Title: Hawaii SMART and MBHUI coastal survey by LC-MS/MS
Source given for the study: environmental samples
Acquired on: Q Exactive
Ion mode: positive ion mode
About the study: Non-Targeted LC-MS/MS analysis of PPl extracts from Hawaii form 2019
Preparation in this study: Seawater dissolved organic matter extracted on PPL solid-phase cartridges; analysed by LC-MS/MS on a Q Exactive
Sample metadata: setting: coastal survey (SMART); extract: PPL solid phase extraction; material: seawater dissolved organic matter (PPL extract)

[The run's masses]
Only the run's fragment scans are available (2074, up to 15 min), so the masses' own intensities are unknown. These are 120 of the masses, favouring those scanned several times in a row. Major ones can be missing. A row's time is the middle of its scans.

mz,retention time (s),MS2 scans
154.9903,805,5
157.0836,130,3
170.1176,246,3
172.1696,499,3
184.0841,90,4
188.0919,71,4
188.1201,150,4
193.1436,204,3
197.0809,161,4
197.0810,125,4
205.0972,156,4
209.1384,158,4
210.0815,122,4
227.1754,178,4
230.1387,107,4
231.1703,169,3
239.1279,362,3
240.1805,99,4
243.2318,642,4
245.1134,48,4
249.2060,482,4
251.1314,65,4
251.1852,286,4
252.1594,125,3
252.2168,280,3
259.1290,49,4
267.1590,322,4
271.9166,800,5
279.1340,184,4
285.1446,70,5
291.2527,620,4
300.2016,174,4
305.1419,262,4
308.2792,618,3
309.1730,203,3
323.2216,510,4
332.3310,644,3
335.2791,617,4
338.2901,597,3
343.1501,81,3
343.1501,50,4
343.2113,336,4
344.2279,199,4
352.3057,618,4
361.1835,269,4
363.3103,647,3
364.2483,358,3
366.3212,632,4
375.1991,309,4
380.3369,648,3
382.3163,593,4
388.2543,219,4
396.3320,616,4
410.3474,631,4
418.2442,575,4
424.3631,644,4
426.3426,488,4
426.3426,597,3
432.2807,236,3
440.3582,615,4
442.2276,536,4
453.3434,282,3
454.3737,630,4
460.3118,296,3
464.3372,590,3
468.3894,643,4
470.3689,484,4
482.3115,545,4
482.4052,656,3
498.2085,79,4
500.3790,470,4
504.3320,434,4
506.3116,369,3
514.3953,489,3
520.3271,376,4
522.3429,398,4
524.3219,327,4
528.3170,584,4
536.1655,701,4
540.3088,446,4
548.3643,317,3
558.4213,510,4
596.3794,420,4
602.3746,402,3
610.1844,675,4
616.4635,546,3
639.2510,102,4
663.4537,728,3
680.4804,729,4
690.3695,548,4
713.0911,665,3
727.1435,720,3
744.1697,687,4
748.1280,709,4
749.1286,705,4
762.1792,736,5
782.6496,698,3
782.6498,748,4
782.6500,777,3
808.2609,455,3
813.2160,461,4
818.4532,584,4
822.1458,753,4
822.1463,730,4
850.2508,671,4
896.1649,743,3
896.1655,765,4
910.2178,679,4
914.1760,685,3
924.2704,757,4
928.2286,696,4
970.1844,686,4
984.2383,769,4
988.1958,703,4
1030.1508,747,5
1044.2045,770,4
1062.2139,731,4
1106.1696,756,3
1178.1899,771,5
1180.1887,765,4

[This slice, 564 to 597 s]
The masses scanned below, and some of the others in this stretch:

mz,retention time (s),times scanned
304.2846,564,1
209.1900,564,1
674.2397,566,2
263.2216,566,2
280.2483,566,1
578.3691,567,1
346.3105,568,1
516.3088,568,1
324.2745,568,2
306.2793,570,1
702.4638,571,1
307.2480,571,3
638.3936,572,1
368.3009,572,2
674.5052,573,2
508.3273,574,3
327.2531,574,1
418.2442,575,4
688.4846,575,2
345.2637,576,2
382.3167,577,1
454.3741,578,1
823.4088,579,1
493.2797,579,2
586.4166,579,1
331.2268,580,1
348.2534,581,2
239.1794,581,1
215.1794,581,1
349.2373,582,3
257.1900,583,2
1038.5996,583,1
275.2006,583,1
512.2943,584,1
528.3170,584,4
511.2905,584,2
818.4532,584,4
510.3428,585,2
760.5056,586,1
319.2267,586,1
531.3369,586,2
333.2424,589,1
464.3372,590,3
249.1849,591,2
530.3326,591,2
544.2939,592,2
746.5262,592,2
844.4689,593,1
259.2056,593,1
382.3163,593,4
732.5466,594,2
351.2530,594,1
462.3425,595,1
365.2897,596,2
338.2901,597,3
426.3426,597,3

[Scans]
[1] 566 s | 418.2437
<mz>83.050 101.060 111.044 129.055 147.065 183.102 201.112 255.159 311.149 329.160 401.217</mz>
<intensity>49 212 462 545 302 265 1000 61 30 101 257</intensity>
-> The ion is C20H36NO8+. Estimated probability 1.00.
Annotated peaks: 83.050 = C5H7O+; 101.060 = C5H9O2+; 111.044 = C6H7O2+; 129.055 = C6H9O3+; 147.065 = C6H11O4+; 183.102 = C10H15O3+; 201.112 = C10H17O4+; 255.159 = C14H23O4+; 329.160 = C16H25O7+ loss of C4H11NO; 401.217 = C20H33O8+ loss of NH3

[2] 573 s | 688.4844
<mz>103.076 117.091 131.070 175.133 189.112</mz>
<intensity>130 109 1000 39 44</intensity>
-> Ion C33H70NO13+, likely [M+NH4]+ of C33H66O13; structure open. Estimated probability 0.98.
Annotated peaks: 103.076 = C5H11O2+; 117.091 = C6H13O2+; 131.070 = C6H11O3+; 189.112 = C9H17O4+
Candidates for C33H66O13 [M+NH4]+, with the chance of each: CC(O)COC(C)COC(C)COC(C)COC(C)COC(C)COC(C)COC(C)COC(C)COC(C)COC(C)C(=O)O (in silico) (0.12); CC(O)COC(C)COC(C)COC(C)COC(C)COC(C)COC(C)COC(C)COC(C)COC(C)COCCC(=O)O (0.06); none of these (0.82)

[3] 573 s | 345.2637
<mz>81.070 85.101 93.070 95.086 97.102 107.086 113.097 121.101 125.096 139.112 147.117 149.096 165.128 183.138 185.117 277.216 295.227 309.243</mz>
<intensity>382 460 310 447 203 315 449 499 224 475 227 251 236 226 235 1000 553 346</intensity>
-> Tentatively the lipid FA 18:1;O3 methyl ester (C19H36O5, [M+H]+). Estimated probability 0.54.
Annotated peaks: 81.070 = C6H9+; 85.101 = C6H13+; 93.070 = C7H9+; 95.086 = C7H11+; 97.102 = C7H13+; 107.086 = C8H11+; 113.097 = C7H13O+; 121.101 = C9H13+; 125.096 = C8H13O+; 139.112 = C9H15O+; 147.117 = C11H15+; 149.096 = C10H13O+; 165.128 = C11H17O+; 183.138 = C11H19O2+; 185.117 = C10H17O3+; 277.216 = C18H29O2+; 295.227 = C18H31O3+; 309.243 = C19H33O3+ loss of 2 H2O

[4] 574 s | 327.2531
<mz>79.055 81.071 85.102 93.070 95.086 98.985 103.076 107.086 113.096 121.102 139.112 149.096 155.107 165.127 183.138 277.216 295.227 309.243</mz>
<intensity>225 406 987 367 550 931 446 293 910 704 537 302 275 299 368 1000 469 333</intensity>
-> Comes out with scan 3, and the two masses fit one molecule, C19H36O5, as [M+H]+ there and [M+H-H2O]+ here. So this ion is probably C19H35O4+.
Annotated peaks: 79.055 = C6H7+; 81.071 = C6H9+; 85.102 = C6H13+; 93.070 = C7H9+; 95.086 = C7H11+; 103.076 = C5H11O2+; 107.086 = C8H11+; 113.096 = C7H13O+; 121.102 = C9H13+; 139.112 = C9H15O+; 149.096 = C10H13O+; 155.107 = C9H15O2+; 165.127 = C11H17O+; 183.138 = C11H19O2+; 277.216 = C18H29O2+; 295.227 = C18H31O3+ loss of CH4O; 309.243 = C19H33O3+ loss of H2O

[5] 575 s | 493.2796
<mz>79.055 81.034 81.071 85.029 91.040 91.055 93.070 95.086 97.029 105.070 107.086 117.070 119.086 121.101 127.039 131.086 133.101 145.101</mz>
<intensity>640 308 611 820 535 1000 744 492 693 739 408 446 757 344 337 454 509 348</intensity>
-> The ion is C27H41O8+. Estimated probability 0.97.
Annotated peaks: 79.055 = C6H7+; 81.034 = C5H5O+; 81.071 = C6H9+; 85.029 = C4H5O2+; 91.040 = C3H7O3+; 91.055 = C7H7+; 93.070 = C7H9+; 95.086 = C7H11+; 97.029 = C5H5O2+; 105.070 = C8H9+; 107.086 = C8H11+; 117.070 = C9H9+; 119.086 = C9H11+; 121.101 = C9H13+; 127.039 = C6H7O3+; 131.086 = C10H11+; 133.101 = C10H13+; 145.101 = C11H13+

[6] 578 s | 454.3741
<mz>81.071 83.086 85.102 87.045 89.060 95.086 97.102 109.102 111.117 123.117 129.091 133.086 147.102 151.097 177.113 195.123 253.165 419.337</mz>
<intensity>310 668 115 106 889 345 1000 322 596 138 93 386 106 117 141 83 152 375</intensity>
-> Neutral losses: H2O + NH3 to 419.337. By mass alone: 151.097 C6H15O4+, 147.102 C7H15O3+, 133.086 C6H13O3+, 129.091 C7H13O2+, 123.117 C9H15+, 111.117 C8H15+, 109.102 C8H13+, 97.102 C7H13+, 95.086 C7H11+, 89.060 C4H9O2+, 87.045 C4H7O2+, 83.086 C6H11+, 81.071 C6H9+. No formula scored well. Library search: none.

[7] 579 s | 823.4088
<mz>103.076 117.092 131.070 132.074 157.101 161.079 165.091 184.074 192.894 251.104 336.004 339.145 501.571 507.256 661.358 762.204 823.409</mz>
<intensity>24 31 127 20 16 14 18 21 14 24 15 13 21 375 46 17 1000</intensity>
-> Best ion formula, uncertain: C40H64NaO16+. Estimated probability 0.74.
Annotated peaks: 103.076 = C5H11O2+; 117.092 = C6H13O2+; 131.070 = C6H11O3+; 157.101 = C12H13+; 165.091 = C10H13O2+; 507.256 = C25H40NaO9+; 661.358 = C34H54NaO11+; 823.409 = C40H64NaO16+ precursor

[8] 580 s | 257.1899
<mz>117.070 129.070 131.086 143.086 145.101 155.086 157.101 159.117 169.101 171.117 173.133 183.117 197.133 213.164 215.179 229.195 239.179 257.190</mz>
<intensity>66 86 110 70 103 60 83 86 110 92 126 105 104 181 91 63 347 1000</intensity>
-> The ion is C18H25O+. Estimated probability 1.00.
Annotated peaks: 117.070 = C9H9+; 129.070 = C10H9+; 131.086 = C10H11+; 143.086 = C11H11+; 145.101 = C11H13+; 155.086 = C12H11+; 157.101 = C12H13+; 159.117 = C12H15+ loss of C6H10O; 169.101 = C13H13+ loss of C5H12O; 171.117 = C13H15+ loss of C5H10O; 173.133 = C13H17+ loss of C5H8O; 183.117 = C14H15+ loss of C4H10O; 197.133 = C15H17+ loss of C3H8O; 213.164 = C16H21+ loss of C2H4O; 215.179 = C16H23+ loss of C2H2O; 229.195 = C17H25+ loss of CO; 239.179 = C18H23+ loss of H2O; 257.190 = C18H25O+ precursor

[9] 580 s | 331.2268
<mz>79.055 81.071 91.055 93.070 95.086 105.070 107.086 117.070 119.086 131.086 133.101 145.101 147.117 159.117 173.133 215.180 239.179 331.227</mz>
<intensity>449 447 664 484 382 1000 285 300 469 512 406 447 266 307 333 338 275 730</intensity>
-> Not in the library, but it fragments like *OCC1CO1 with * = one 20:4 acyl chain offset by -30.0470 = -C2H6. So [M+H]+ of C21H30O3. The scaffold is a hypothesis.
Annotated peaks: 79.055 = C6H7+; 81.071 = C6H9+; 91.055 = C7H7+; 93.070 = C7H9+; 95.086 = C7H11+; 105.070 = C8H9+; 107.086 = C8H11+; 117.070 = C9H9+; 119.086 = C9H11+; 131.086 = C10H11+; 133.101 = C10H13+; 145.101 = C11H13+; 147.117 = C11H15+; 159.117 = C12H15+; 173.133 = C13H17+; 239.179 = C18H23+ loss of C3H8O3; 331.227 = C21H31O3+ precursor

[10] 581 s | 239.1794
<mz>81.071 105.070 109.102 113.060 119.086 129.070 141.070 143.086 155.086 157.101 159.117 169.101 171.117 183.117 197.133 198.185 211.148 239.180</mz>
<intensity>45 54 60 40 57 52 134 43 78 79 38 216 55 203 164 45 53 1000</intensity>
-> The ion is C18H23+. Estimated probability 0.98.
Annotated peaks: 81.071 = C6H9+; 105.070 = C8H9+; 109.102 = C8H13+; 119.086 = C9H11+; 129.070 = C10H9+; 141.070 = C11H9+ loss of C7H14; 143.086 = C11H11+ loss of C7H12; 155.086 = C12H11+ loss of C6H12; 157.101 = C12H13+ loss of C6H10; 159.117 = C12H15+ loss of C6H8; 169.101 = C13H13+ loss of C5H10; 171.117 = C13H15+ loss of C5H8; 183.117 = C14H15+ loss of C4H8; 197.133 = C15H17+ loss of C3H6; 211.148 = C16H19+ loss of C2H4; 239.180 = C18H23+ precursor

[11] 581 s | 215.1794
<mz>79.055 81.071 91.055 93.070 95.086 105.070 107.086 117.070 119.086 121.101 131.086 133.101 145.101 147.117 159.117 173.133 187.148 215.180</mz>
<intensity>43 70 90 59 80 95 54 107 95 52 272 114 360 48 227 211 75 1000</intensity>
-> The ion is C16H23+. Estimated probability 1.00.
Annotated peaks: 79.055 = C6H7+; 81.071 = C6H9+; 91.055 = C7H7+; 93.070 = C7H9+; 95.086 = C7H11+; 105.070 = C8H9+; 107.086 = C8H11+; 117.070 = C9H9+ loss of C7H14; 119.086 = C9H11+ loss of C7H12; 121.101 = C9H13+ loss of C7H10; 131.086 = C10H11+ loss of C6H12; 133.101 = C10H13+ loss of C6H10; 145.101 = C11H13+ loss of C5H10; 147.117 = C11H15+ loss of C5H8; 159.117 = C12H15+ loss of C4H8; 173.133 = C13H17+ loss of C3H6; 187.148 = C14H19+ loss of C2H4; 215.180 = C16H23+ precursor

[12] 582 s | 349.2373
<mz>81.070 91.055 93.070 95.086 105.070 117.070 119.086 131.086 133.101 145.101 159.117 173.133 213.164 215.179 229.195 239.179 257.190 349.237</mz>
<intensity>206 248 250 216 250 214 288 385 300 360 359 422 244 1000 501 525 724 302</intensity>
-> The ion is C21H33O4+. Estimated probability 1.00.
Annotated peaks: 81.070 = C6H9+; 91.055 = C7H7+; 93.070 = C7H9+; 95.086 = C7H11+; 105.070 = C8H9+; 117.070 = C9H9+; 119.086 = C9H11+; 131.086 = C10H11+; 133.101 = C10H13+; 145.101 = C11H13+; 159.117 = C12H15+; 173.133 = C13H17+; 213.164 = C16H21+; 215.179 = C16H23+; 229.195 = C17H25+; 239.179 = C18H23+; 257.190 = C18H25O+ loss of C3H8O3; 349.237 = C21H33O4+ precursor

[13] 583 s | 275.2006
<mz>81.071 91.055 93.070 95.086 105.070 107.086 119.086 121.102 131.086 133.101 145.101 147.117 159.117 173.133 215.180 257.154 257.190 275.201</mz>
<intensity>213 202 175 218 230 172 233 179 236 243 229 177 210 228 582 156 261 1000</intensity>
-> The ion is C18H27O2+. Estimated probability 1.00.
Annotated peaks: 81.071 = C6H9+; 91.055 = C7H7+; 93.070 = C7H9+; 95.086 = C7H11+; 105.070 = C8H9+; 107.086 = C8H11+; 119.086 = C9H11+; 121.102 = C9H13+; 131.086 = C10H11+; 133.101 = C10H13+; 145.101 = C11H13+; 147.117 = C11H15+; 159.117 = C12H15+; 173.133 = C13H17+; 215.180 = C16H23+ loss of C2H4O2; 257.190 = C18H25O+ loss of H2O; 275.201 = C18H27O2+ precursor

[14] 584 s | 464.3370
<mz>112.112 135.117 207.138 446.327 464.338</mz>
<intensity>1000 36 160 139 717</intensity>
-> Best ion formula, uncertain: C27H46NO5+. Estimated probability 0.89. Class: Steroids and steroid derivatives.
Annotated peaks: 112.112 = C7H14N+; 207.138 = C13H19O2+; 446.327 = C27H44NO4+ loss of H2O; 464.338 = C27H46NO5+ precursor

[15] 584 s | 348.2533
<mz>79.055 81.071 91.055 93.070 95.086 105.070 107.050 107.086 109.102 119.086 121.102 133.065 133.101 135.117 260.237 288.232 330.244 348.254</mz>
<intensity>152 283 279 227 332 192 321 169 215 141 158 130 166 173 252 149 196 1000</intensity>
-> Elutes with scan 9, and the two masses fit one molecule, C21H30O3, as [M+H]+ there and [M+NH4]+ here. So this ion is probably C21H34NO3+.
Annotated peaks: 79.055 = C6H7+; 81.071 = C6H9+; 91.055 = C7H7+; 93.070 = C7H9+; 95.086 = C7H11+; 105.070 = C8H9+; 107.050 = C7H7O+; 107.086 = C8H11+; 109.102 = C8H13+; 119.086 = C9H11+; 121.102 = C9H13+; 133.065 = C9H9O+; 133.101 = C10H13+; 135.117 = C10H15+; 260.237 = C18H30N+ loss of C3H4O3; 288.232 = C19H30NO+ loss of C2H4O2; 330.244 = C21H32NO2+ loss of H2O; 348.254 = C21H34NO3+ precursor

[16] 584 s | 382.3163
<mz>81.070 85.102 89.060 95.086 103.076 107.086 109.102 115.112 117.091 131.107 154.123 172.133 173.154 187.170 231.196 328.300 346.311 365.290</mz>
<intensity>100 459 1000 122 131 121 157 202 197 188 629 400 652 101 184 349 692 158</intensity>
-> The ion is C19H44NO6+. Estimated probability 0.94. Class: Organooxygen compounds.
Annotated peaks: 81.070 = C6H9+; 85.102 = C6H13+; 89.060 = C4H9O2+; 95.086 = C7H11+; 103.076 = C5H11O2+; 107.086 = C8H11+; 109.102 = C8H13+; 115.112 = C7H15O+; 117.091 = C6H13O2+; 131.107 = C7H15O2+; 154.123 = C9H16NO+; 172.133 = C9H18NO2+; 173.154 = C10H21O2+; 187.170 = C11H23O2+; 365.290 = C19H41O6+ loss of NH3

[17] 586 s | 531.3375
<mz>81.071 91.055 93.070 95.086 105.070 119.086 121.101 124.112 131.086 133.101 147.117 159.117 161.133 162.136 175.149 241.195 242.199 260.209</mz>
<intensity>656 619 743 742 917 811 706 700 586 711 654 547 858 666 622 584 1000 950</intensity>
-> Best ion formula, uncertain: C27H48NO9+. What was isolated is the M+1 isotope of that ion. Estimated probability 0.72.

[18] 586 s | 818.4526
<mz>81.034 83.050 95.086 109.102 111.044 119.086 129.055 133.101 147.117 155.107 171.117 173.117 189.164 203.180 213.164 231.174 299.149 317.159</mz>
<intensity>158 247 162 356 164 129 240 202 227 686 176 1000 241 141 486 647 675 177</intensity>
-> Ion C40H68NO16+, likely [M+NH4]+ of C40H64O16; structure open. Estimated probability 0.88.
Annotated peaks: 81.034 = C5H5O+; 83.050 = C5H7O+; 95.086 = C7H11+; 109.102 = C8H13+; 111.044 = C6H7O2+; 119.086 = C9H11+; 129.055 = C6H9O3+; 133.101 = C10H13+; 147.117 = C11H15+; 155.107 = C9H15O2+; 171.117 = C13H15+; 173.117 = C9H17O3+; 189.164 = C14H21+; 203.180 = C15H23+; 213.164 = C16H21+; 231.174 = C16H23O+; 299.149 = C15H23O6+; 317.159 = C15H25O7+

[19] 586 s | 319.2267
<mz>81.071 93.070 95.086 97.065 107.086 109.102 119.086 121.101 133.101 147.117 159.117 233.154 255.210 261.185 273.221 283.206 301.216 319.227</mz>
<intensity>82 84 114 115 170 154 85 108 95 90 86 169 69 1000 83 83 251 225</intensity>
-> The ion is C20H31O3+. Estimated probability 1.00.
Annotated peaks: 81.071 = C6H9+; 93.070 = C7H9+; 95.086 = C7H11+; 97.065 = C6H9O+; 107.086 = C8H11+; 109.102 = C8H13+; 119.086 = C9H11+; 121.101 = C9H13+; 133.101 = C10H13+; 147.117 = C11H15+; 159.117 = C12H15+; 233.154 = C15H21O2+ loss of C5H10O; 255.210 = C19H27+ loss of CH2O2 + H2O; 261.185 = C17H25O2+ loss of C3H6O; 273.221 = C19H29O+ loss of CH2O2; 283.206 = C20H27O+ loss of 2 H2O; 301.216 = C20H29O2+ loss of H2O; 319.227 = C20H31O3+ precursor

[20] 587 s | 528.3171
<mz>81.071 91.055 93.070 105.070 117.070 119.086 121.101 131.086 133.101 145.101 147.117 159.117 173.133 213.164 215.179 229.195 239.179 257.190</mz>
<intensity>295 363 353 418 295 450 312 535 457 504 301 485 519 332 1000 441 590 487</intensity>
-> Best ion formula, uncertain: C27H46NO9+. Estimated probability 0.60.
Annotated peaks: 81.071 = C6H9+; 91.055 = C7H7+; 93.070 = C7H9+; 105.070 = C8H9+; 117.070 = C9H9+; 119.086 = C9H11+; 121.101 = C9H13+; 131.086 = C10H11+; 133.101 = C10H13+; 145.101 = C11H13+; 147.117 = C11H15+; 159.117 = C12H15+; 173.133 = C13H17+; 213.164 = C16H21+; 215.179 = C16H23+; 229.195 = C17H25+; 239.179 = C18H23+; 257.190 = C18H25O+

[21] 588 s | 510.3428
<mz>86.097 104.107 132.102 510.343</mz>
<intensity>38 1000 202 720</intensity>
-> The ion is C28H48NO7+. Estimated probability 0.91. Class: Fatty Acyls.
Annotated peaks: 104.107 = C5H14NO+; 132.102 = C6H14NO2+; 510.343 = C28H48NO7+ precursor

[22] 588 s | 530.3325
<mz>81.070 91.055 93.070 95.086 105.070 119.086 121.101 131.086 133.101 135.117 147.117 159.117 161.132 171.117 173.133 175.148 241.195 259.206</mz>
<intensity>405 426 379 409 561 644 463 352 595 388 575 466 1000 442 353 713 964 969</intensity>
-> Ion C27H48NO9+, likely [M+NH4]+ of C27H44O9; structure open. Estimated probability 0.97.
Annotated peaks: 81.070 = C6H9+; 91.055 = C7H7+; 93.070 = C7H9+; 95.086 = C7H11+; 105.070 = C8H9+; 119.086 = C9H11+; 121.101 = C9H13+; 131.086 = C10H11+; 133.101 = C10H13+; 135.117 = C10H15+; 147.117 = C11H15+; 159.117 = C12H15+; 161.132 = C12H17+; 171.117 = C13H15+; 173.133 = C13H17+; 175.148 = C13H19+; 241.195 = C18H25+; 259.206 = C18H27O+

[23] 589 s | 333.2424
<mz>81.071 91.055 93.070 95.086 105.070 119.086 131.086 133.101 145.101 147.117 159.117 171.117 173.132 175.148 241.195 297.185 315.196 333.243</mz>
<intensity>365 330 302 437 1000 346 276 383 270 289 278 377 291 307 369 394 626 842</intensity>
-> The ion is C21H33O3+. Estimated probability 1.00.
Annotated peaks: 81.071 = C6H9+; 91.055 = C7H7+; 93.070 = C7H9+; 95.086 = C7H11+; 105.070 = C8H9+; 119.086 = C9H11+; 131.086 = C10H11+; 133.101 = C10H13+; 145.101 = C11H13+; 147.117 = C11H15+; 159.117 = C12H15+; 171.117 = C13H15+; 173.132 = C13H17+; 175.148 = C13H19+; 241.195 = C18H25+ loss of C3H8O3; 333.243 = C21H33O3+ precursor

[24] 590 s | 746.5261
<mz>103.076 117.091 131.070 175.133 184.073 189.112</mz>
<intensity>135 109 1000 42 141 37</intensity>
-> Ion C36H76NO14+, likely [M+NH4]+ of C36H72O14; structure open. Estimated probability 0.74.
Annotated peaks: 103.076 = C5H11O2+; 117.091 = C6H13O2+; 131.070 = C6H11O3+; 175.133 = C9H19O3+
Candidates for C36H72O14 [M+NH4]+, with the chance of each: CC(O)COC(C)COC(C)COC(C)COC(C)COC(C)COC(C)COC(C)COC(C)COC(C)COC(C)COC(C)C(=O)O (in silico) (0.10); CC(O)COC(C)COC(C)COC(C)COC(C)COC(C)COC(C)COC(C)COC(C)COC(C)COC(C)COCCC(=O)O (0.05); none of these (0.85)

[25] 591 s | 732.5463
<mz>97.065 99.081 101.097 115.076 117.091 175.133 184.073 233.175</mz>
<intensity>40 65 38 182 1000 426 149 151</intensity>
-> [M+NH4]+ of C36H74O13, probably PPG (12), CC(O)COC(C)COC(C)COC(C)COC(C)COC(C)COC(C)COC(C)COC(C)COC(C)COC(C)COC(C)CO. Estimated probability 0.89. Class: Organooxygen compounds.
Annotated peaks: 97.065 = C6H9O+; 99.081 = C6H11O+; 115.076 = C6H11O2+; 117.091 = C6H13O2+; 175.133 = C9H19O3+; 233.175 = C12H25O4+
Candidates for C36H74O13 [M+NH4]+, with the chance of each: PPG (12), CC(O)COC(C)COC(C)COC(C)COC(C)COC(C)COC(C)COC(C)COC(C)COC(C)COC(C)COC(C)CO (0.89); none of these (0.11)

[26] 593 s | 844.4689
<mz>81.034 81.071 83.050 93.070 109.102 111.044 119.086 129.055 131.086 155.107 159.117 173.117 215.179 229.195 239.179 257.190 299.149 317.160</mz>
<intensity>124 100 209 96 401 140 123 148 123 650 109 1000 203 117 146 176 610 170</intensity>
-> Ion C42H70NO16+, likely [M+NH4]+ of C42H66O16; structure open. Estimated probability 0.92.
Annotated peaks: 81.034 = C5H5O+; 81.071 = C6H9+; 83.050 = C5H7O+; 93.070 = C7H9+; 109.102 = C8H13+; 111.044 = C6H7O2+; 119.086 = C9H11+; 129.055 = C6H9O3+; 131.086 = C10H11+; 155.107 = C9H15O2+; 159.117 = C12H15+; 173.117 = C9H17O3+; 215.179 = C16H23+; 229.195 = C17H25+; 239.179 = C18H23+; 257.190 = C18H25O+; 299.149 = C15H23O6+; 317.160 = C15H25O7+

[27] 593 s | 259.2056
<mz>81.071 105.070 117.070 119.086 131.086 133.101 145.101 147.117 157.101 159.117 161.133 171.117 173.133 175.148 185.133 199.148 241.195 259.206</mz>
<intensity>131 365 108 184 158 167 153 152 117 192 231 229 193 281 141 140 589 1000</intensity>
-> The ion is C18H27O+. Estimated probability 1.00. Class: Fatty Acyls.
Annotated peaks: 81.071 = C6H9+; 105.070 = C8H9+; 117.070 = C9H9+; 119.086 = C9H11+; 131.086 = C10H11+; 133.101 = C10H13+; 145.101 = C11H13+; 147.117 = C11H15+; 157.101 = C12H13+; 159.117 = C12H15+; 161.133 = C12H17+ loss of C6H10O; 171.117 = C13H15+ loss of C5H12O; 173.133 = C13H17+ loss of C5H10O; 175.148 = C13H19+ loss of C5H8O; 185.133 = C14H17+ loss of C4H10O; 199.148 = C15H19+ loss of C3H8O; 241.195 = C18H25+ loss of H2O; 259.206 = C18H27O+ precursor

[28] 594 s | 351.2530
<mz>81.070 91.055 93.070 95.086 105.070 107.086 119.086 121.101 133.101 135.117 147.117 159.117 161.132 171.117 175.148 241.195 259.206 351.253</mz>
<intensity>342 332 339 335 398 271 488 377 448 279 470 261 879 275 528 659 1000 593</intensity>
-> The ion is C21H35O4+. Estimated probability 1.00.
Annotated peaks: 81.070 = C6H9+; 91.055 = C7H7+; 93.070 = C7H9+; 95.086 = C7H11+; 105.070 = C8H9+; 107.086 = C8H11+; 119.086 = C9H11+; 121.101 = C9H13+; 133.101 = C10H13+; 135.117 = C10H15+; 147.117 = C11H15+; 159.117 = C12H15+; 161.132 = C12H17+; 171.117 = C13H15+; 175.148 = C13H19+; 241.195 = C18H25+; 259.206 = C18H27O+ loss of C3H8O3; 351.253 = C21H35O4+ precursor

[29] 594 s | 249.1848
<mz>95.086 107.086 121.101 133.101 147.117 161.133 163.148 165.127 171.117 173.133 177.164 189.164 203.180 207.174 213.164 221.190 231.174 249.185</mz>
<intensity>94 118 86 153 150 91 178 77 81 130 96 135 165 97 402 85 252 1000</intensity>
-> The ion is C16H25O2+. Estimated probability 1.00.
Annotated peaks: 95.086 = C7H11+; 107.086 = C8H11+; 121.101 = C9H13+; 133.101 = C10H13+; 147.117 = C11H15+; 161.133 = C12H17+ loss of C4H8O2; 163.148 = C12H19+ loss of C4H6O2; 165.127 = C11H17O+ loss of C5H8O; 171.117 = C13H15+; 173.133 = C13H17+ loss of C3H8O2; 177.164 = C13H21+ loss of C3H4O2; 189.164 = C14H21+ loss of C2H4O2; 203.180 = C15H23+ loss of CH2O2; 207.174 = C14H23O+ loss of C2H2O; 213.164 = C16H21+ loss of 2 H2O; 221.190 = C15H25O+ loss of CO; 231.174 = C16H23O+ loss of H2O; 249.185 = C16H25O2+ precursor

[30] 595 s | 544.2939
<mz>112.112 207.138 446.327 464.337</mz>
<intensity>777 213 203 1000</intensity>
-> Best ion formula, uncertain: C27H46NO8S+. Estimated probability 0.50.
Annotated peaks: 112.112 = C7H14N+; 207.138 = C13H19O2+; 446.327 = C27H44NO4+ loss of H2O4S; 464.337 = C27H46NO5+ loss of SO3

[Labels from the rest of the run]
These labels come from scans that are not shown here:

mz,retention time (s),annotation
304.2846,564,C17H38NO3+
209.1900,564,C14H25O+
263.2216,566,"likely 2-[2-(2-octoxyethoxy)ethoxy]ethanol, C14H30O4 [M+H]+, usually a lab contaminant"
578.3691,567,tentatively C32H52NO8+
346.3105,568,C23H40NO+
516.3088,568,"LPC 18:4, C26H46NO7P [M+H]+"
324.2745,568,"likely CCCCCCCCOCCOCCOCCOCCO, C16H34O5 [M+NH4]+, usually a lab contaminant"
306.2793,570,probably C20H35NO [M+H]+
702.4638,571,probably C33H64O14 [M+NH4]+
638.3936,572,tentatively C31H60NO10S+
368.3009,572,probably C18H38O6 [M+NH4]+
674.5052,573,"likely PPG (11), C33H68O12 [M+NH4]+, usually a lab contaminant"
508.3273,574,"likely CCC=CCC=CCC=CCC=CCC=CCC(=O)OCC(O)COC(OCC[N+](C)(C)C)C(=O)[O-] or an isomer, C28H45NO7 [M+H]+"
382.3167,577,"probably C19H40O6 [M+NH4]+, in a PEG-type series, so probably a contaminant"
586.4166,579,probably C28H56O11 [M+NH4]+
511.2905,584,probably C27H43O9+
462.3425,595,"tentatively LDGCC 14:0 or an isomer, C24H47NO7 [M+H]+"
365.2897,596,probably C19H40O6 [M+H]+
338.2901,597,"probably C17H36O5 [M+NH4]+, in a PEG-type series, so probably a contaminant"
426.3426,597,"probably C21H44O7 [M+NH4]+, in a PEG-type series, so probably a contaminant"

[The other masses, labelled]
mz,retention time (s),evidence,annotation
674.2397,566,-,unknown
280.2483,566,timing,"probably [M+NH4]+ of the molecule that gives 263.2216 (likely 2-[2-(2-octoxyethoxy)ethoxy]ethanol), usually a lab contaminant"
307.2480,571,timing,"probably [M+H]+ of the molecule that gives 324.2745 (likely CCCCCCCCOCCOCCOCCOCCO), usually a lab contaminant"
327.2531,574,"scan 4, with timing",probably [M+H-H2O]+ of the molecule that gives 345.2637 (tentatively FA 18:1;O3 methyl ester)
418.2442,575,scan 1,C20H36NO8+
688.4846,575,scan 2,probably C33H66O13 [M+NH4]+
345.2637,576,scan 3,"tentatively FA 18:1;O3 methyl ester, C19H36O5 [M+H]+"
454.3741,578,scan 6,unknown
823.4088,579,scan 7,tentatively C40H64NaO16+
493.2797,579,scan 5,C27H41O8+
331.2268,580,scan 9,probably C21H30O3 [M+H]+
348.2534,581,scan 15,C21H34NO3+
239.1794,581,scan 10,C18H23+
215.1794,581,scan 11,C16H23+
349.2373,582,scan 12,C21H33O4+
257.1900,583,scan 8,C18H25O+
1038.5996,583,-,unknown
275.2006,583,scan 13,C18H27O2+
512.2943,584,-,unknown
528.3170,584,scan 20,tentatively C27H46NO9+
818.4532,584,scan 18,probably C40H64O16 [M+NH4]+
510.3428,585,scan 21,C28H48NO7+
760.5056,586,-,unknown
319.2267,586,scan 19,C20H31O3+
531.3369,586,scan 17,perhaps an isotope peak of C27H48NO9+
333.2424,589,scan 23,C21H33O3+
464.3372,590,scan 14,tentatively C27H46NO5+
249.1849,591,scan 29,C16H25O2+
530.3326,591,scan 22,probably C27H44O9 [M+NH4]+
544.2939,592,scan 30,tentatively C27H46NO8S+
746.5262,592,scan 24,probably C36H72O14 [M+NH4]+
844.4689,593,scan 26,probably C42H66O16 [M+NH4]+
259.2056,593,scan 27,C18H27O+
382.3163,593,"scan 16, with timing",probably [M+NH4]+ of the molecule that gives 365.2897 (C19H40O6)
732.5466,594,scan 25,"likely PPG (12), C36H74O13 [M+NH4]+, usually a lab contaminant"
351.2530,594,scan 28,C21H35O4+

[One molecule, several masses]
- At 566 s, 2 masses probably come from one molecule, likely 2-[2-(2-octoxyethoxy)ethoxy]ethanol (C14H30O4), usually a lab contaminant: 263.2216 [M+H]+ and 280.2483 [M+NH4]+.
- At 568 s, 2 masses probably come from one molecule, likely CCCCCCCCOCCOCCOCCOCCO (C16H34O5), usually a lab contaminant: 324.2745 [M+NH4]+ and 307.2480 [M+H]+.
- At 576 s, 2 masses probably come from one molecule, tentatively FA 18:1;O3 methyl ester (C19H36O5): 345.2637 [M+H]+ and 327.2531 [M+H-H2O]+.
- At 596 s, 2 masses probably come from one molecule, C19H40O6: 365.2897 [M+H]+ and 382.3163 [M+NH4]+.